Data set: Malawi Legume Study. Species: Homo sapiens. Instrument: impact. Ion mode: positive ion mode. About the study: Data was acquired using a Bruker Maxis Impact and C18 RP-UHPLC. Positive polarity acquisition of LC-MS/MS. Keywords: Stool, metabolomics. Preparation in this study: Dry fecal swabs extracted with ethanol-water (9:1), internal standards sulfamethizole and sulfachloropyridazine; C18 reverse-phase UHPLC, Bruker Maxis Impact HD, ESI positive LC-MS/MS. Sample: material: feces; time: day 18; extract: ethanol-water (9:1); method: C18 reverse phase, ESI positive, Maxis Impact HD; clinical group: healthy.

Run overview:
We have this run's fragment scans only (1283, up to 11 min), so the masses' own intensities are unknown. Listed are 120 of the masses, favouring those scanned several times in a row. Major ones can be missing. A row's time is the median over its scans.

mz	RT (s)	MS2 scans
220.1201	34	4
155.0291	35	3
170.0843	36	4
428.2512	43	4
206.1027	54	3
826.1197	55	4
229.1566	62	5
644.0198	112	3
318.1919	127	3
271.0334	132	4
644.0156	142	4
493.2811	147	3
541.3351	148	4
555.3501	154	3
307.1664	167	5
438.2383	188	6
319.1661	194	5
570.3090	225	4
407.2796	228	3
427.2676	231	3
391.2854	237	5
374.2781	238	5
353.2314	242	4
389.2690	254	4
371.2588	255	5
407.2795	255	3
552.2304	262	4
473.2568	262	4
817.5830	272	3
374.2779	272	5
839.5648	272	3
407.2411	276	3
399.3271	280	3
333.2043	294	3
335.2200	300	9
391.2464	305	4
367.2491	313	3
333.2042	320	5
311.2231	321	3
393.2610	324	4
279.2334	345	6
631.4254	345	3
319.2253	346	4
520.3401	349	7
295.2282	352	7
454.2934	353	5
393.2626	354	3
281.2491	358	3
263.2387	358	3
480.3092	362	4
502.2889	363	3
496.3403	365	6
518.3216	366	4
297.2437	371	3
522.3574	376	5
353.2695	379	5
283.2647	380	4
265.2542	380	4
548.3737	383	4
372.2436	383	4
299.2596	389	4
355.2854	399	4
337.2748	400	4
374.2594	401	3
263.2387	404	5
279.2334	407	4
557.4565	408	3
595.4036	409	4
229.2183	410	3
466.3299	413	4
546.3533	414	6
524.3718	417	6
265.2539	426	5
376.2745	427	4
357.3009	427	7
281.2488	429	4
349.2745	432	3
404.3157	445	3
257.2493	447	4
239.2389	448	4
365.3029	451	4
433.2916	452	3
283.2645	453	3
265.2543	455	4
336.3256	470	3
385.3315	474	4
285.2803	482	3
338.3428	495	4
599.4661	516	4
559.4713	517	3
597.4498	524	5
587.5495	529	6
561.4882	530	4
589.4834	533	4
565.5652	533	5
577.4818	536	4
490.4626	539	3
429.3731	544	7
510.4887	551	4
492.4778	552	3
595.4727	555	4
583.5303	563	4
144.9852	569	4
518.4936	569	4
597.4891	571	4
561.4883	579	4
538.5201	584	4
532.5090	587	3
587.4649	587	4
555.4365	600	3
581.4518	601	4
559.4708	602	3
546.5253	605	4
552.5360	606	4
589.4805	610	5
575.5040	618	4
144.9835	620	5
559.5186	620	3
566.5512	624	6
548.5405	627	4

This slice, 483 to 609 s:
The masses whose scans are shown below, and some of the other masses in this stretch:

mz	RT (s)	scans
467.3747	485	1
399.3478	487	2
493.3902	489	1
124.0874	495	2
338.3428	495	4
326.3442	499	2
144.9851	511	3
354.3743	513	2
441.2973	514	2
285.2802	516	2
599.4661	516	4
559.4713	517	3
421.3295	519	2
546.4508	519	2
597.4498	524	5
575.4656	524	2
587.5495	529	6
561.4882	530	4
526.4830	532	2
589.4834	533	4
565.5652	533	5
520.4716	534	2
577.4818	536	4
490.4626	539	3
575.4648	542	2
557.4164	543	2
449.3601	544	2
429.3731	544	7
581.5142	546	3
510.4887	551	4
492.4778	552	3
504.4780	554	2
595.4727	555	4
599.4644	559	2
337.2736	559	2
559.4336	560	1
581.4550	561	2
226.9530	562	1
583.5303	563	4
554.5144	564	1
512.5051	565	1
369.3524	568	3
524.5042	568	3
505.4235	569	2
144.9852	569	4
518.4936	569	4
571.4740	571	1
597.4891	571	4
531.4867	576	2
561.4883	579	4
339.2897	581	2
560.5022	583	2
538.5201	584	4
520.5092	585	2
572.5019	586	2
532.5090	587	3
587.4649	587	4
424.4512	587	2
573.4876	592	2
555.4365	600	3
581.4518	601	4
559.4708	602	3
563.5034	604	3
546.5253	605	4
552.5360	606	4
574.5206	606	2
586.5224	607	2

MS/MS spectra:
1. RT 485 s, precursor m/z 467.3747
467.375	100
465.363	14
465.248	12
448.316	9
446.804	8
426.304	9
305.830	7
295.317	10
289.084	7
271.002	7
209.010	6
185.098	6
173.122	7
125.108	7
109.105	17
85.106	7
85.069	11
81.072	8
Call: No formula scored well. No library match.

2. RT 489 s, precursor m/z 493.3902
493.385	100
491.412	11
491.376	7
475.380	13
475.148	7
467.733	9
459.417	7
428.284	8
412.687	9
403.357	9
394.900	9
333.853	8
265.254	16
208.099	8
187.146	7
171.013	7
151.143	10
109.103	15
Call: Tentative composition C30H53O5+.

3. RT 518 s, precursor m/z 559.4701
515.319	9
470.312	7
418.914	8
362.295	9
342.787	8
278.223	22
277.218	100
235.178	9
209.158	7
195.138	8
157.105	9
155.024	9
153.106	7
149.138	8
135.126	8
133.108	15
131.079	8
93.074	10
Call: Tentative composition C36H63O4+. A better scan would help confirm this. Confidence 0.63.
Peaks:
- 277.218: C18H29O2+
- 195.138: C12H19O2+

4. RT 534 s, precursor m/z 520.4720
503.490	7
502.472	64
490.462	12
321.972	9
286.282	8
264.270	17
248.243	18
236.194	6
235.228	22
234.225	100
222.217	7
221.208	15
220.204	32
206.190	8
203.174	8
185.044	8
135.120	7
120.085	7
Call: Tentative composition C33H62NO3+. Some main peaks are unassigned, so the spectrum may be mixed.

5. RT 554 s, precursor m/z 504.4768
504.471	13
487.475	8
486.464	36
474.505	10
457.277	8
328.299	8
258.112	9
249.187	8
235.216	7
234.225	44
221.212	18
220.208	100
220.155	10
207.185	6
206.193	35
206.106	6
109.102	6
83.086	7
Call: Neutral losses: H2O to 486.464. No formula scored well. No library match.

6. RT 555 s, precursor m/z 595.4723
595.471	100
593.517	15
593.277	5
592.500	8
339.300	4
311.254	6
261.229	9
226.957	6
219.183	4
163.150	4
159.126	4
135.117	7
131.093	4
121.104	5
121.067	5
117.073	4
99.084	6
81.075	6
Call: Tentative composition C39H63O4+. A better scan would help confirm this.

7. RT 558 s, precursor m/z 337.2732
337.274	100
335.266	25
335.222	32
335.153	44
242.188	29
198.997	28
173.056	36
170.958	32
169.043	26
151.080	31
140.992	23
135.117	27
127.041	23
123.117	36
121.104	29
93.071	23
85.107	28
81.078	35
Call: Tentative composition C21H37O3+. A better scan would help confirm this.

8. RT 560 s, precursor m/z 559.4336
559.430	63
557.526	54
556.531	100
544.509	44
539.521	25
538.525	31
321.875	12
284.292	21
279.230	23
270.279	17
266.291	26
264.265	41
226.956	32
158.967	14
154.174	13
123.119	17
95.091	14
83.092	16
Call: No formula scored well. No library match.

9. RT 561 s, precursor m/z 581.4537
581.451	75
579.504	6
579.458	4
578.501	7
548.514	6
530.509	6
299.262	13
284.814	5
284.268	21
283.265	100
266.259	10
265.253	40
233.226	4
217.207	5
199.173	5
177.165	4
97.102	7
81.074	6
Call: Tentative composition C38H61O4+. A better scan would help confirm this. Confidence 0.70.
Peaks:
- 581.451: C38H61O4+ precursor
- 283.265: C18H35O2+
- 265.253: C18H33O+
- 233.226: C17H29+
- 177.165: C13H21+
- 97.102: C7H13+

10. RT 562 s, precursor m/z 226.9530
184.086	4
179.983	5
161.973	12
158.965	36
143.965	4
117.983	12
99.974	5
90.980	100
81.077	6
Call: Likely salt cluster ion. Confidence 0.80.

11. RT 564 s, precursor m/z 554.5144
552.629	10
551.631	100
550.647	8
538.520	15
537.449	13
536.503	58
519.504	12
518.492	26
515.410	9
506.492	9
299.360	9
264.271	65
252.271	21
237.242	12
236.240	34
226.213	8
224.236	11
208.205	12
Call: The ion is C34H68NO4+. Confidence 0.96.
Peaks:
- 536.503: C34H66NO3+
- 518.492: C34H64NO2+
- 506.492: C33H64NO2+
- 264.271: C18H34N+
- 236.240: C16H30N+
- 224.236: C15H30N+
- 208.205: C14H26N+

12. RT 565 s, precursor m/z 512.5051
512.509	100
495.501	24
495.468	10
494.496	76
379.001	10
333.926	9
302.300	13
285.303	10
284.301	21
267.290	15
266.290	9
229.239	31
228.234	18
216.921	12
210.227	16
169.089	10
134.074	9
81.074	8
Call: Ion C32H66NO3+, likely [M+H]+ of C32H65NO3; structure open.

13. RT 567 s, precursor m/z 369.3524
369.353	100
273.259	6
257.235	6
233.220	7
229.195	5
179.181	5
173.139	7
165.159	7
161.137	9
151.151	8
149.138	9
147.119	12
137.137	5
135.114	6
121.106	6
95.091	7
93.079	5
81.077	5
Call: The ion is C27H45+. A better scan would help confirm this.

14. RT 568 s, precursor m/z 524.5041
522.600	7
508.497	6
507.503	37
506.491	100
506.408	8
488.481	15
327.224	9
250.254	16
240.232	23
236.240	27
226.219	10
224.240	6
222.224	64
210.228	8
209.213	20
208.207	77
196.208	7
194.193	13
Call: The ion is C33H66NO3+. A better scan would help confirm this. Confidence 0.90.
Peaks:
- 506.491: C33H64NO2+
- 488.481: C33H62NO+
- 250.254: C17H32N+
- 240.232: C15H30NO+
- 208.207: C14H26N+
- 196.208: C13H26N+

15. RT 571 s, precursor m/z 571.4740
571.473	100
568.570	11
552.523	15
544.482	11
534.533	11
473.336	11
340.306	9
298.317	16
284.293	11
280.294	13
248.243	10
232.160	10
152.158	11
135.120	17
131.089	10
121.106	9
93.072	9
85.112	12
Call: Tentative composition C37H63O4+. This ion alone may not settle the call. Some main peaks are unassigned, so the spectrum may be mixed.

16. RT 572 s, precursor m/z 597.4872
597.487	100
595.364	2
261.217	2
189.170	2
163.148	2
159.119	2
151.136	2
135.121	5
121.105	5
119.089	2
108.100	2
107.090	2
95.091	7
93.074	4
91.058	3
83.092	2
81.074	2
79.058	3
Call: Tentative composition C39H65O4+.

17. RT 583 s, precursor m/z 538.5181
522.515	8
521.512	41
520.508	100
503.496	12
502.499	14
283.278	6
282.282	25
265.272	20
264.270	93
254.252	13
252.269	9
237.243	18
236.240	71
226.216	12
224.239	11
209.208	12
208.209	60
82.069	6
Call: Fragments are those of a ceramide. Mass fits Cer 34:1;O2, C34H67NO3, as [M+H]+.
Peaks:
- 520.508: C34H66NO2+
- 502.499: C34H64NO+
- 264.270: C18H34N+
- 252.269: C17H34N+
- 226.216: C14H28NO+
- 224.239: C15H30N+

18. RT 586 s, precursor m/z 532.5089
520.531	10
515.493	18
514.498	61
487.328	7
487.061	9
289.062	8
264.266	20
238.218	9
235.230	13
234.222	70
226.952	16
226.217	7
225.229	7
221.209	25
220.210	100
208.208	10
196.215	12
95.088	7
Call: Tentative composition C35H66NO2+.

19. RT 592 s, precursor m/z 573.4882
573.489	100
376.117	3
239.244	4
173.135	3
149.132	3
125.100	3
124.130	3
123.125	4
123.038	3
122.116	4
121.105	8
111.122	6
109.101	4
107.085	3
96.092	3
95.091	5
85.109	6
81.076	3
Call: Tentative composition C35H66NaO4+. This ion alone may not settle the call.

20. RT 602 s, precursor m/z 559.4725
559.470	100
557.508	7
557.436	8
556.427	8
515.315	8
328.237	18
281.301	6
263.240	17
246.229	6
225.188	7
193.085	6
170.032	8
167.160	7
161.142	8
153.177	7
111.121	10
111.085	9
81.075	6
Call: Tentative composition C36H63O4+. A better scan would help confirm this.

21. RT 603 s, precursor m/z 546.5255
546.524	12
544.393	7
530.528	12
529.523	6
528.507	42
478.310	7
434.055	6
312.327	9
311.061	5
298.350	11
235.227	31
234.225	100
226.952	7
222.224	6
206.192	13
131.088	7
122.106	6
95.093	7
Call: Tentative composition C36H68NO2+.

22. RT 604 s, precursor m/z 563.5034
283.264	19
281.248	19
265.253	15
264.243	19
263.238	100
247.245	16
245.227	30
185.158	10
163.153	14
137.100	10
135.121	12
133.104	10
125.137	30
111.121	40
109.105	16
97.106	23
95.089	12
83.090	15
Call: The ion is C36H67O4+. A better scan would help confirm this.

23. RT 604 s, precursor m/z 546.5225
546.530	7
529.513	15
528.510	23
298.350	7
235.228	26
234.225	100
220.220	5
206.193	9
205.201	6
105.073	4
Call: Tentative composition C36H68NO2+. A better scan would help confirm this. Some main peaks are unassigned, so the spectrum may be mixed.

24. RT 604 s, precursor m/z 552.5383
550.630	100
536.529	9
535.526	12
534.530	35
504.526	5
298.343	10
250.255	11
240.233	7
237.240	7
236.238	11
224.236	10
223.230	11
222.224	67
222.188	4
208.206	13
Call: Tentative composition C35H70NO3+. Some main peaks are unassigned, so the spectrum may be mixed.

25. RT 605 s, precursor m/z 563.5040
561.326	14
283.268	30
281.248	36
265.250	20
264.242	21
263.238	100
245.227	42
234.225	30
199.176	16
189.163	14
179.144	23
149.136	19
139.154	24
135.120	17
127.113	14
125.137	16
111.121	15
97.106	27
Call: The ion is C36H67O4+. Some main peaks are unassigned, so the spectrum may be mixed.

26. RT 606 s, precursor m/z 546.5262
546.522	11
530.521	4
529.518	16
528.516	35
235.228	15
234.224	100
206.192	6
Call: Tentative composition C36H68NO2+. Some main peaks are unassigned, so the spectrum may be mixed.

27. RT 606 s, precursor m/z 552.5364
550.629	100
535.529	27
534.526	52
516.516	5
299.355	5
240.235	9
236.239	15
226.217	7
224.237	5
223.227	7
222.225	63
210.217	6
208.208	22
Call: Tentative composition C35H70NO3+. Some main peaks are unassigned, so the spectrum may be mixed.

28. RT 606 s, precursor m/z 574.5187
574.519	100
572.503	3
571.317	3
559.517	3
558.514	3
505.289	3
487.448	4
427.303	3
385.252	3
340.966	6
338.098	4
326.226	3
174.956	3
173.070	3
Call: Tentative composition C35H69NNaO3+. This ion alone may not settle the call.

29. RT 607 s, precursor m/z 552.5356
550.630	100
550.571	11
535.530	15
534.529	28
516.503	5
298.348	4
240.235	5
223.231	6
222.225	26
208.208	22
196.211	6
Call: Tentative composition C35H70NO3+. Some main peaks are unassigned, so the spectrum may be mixed.

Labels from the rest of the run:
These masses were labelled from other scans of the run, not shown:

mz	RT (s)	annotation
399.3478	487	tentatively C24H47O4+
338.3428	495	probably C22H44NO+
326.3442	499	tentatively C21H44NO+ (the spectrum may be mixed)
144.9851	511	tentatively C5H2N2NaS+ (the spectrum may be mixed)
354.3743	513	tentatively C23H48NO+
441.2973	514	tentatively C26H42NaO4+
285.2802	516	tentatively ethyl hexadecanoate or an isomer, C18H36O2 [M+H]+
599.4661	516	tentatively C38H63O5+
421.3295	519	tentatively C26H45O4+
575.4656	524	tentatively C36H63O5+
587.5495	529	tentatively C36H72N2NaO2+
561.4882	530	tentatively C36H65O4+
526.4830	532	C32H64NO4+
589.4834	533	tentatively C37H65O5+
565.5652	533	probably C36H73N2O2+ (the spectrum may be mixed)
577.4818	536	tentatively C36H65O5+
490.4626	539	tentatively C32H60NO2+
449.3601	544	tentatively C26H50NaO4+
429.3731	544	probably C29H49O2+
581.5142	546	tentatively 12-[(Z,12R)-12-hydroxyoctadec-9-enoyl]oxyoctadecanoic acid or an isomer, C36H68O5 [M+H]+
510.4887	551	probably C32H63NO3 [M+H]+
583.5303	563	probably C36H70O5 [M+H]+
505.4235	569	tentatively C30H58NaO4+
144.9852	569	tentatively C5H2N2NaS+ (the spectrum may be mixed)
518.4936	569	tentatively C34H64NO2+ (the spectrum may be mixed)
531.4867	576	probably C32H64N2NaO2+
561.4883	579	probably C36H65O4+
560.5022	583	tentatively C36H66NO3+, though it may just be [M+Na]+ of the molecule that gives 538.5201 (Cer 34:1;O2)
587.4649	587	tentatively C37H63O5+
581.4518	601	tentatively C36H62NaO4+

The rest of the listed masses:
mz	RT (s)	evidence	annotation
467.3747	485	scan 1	not assigned
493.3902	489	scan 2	tentatively C30H53O5+
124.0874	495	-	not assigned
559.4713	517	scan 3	tentatively C36H63O4+
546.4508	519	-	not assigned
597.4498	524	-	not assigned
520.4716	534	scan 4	tentatively C33H62NO3+ (the spectrum may be mixed)
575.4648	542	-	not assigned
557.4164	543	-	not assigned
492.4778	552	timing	probably [M+H-H2O]+ of the molecule that gives 510.4887 (C32H63NO3)
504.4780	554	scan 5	not assigned
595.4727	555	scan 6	tentatively C39H63O4+
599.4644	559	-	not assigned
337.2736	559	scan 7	tentatively C21H37O3+
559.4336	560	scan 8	not assigned
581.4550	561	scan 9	tentatively C38H61O4+
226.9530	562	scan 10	probably a salt cluster ion
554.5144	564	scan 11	C34H68NO4+
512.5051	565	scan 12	probably C32H65NO3 [M+H]+
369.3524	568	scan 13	probably C27H45+
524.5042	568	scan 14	probably C33H66NO3+
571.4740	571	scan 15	tentatively C37H63O4+ (the spectrum may be mixed)
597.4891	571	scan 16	tentatively C39H65O4+
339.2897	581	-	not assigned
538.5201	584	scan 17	Cer 34:1;O2, C34H67NO3 [M+H]+
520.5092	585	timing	probably [M+H-H2O]+ of the molecule that gives 538.5201 (Cer 34:1;O2)
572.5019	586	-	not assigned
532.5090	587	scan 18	tentatively C35H66NO2+
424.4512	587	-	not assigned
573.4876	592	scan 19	tentatively C35H66NaO4+
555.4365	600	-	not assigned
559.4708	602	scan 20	tentatively C36H63O4+
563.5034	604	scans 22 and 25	probably C36H67O4+
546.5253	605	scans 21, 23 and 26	tentatively C36H68NO2+
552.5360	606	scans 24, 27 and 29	tentatively C35H70NO3+ (the spectrum may be mixed)
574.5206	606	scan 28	tentatively C35H69NNaO3+
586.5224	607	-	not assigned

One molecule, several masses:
- At 551 s, 2 masses probably come from one molecule, C32H63NO3: 510.4887 [M+H]+ and 492.4778 [M+H-H2O]+.
- At 584 s, 2 masses probably come from one molecule, Cer 34:1;O2 (C34H67NO3): 538.5201 [M+H]+ and 520.5092 [M+H-H2O]+.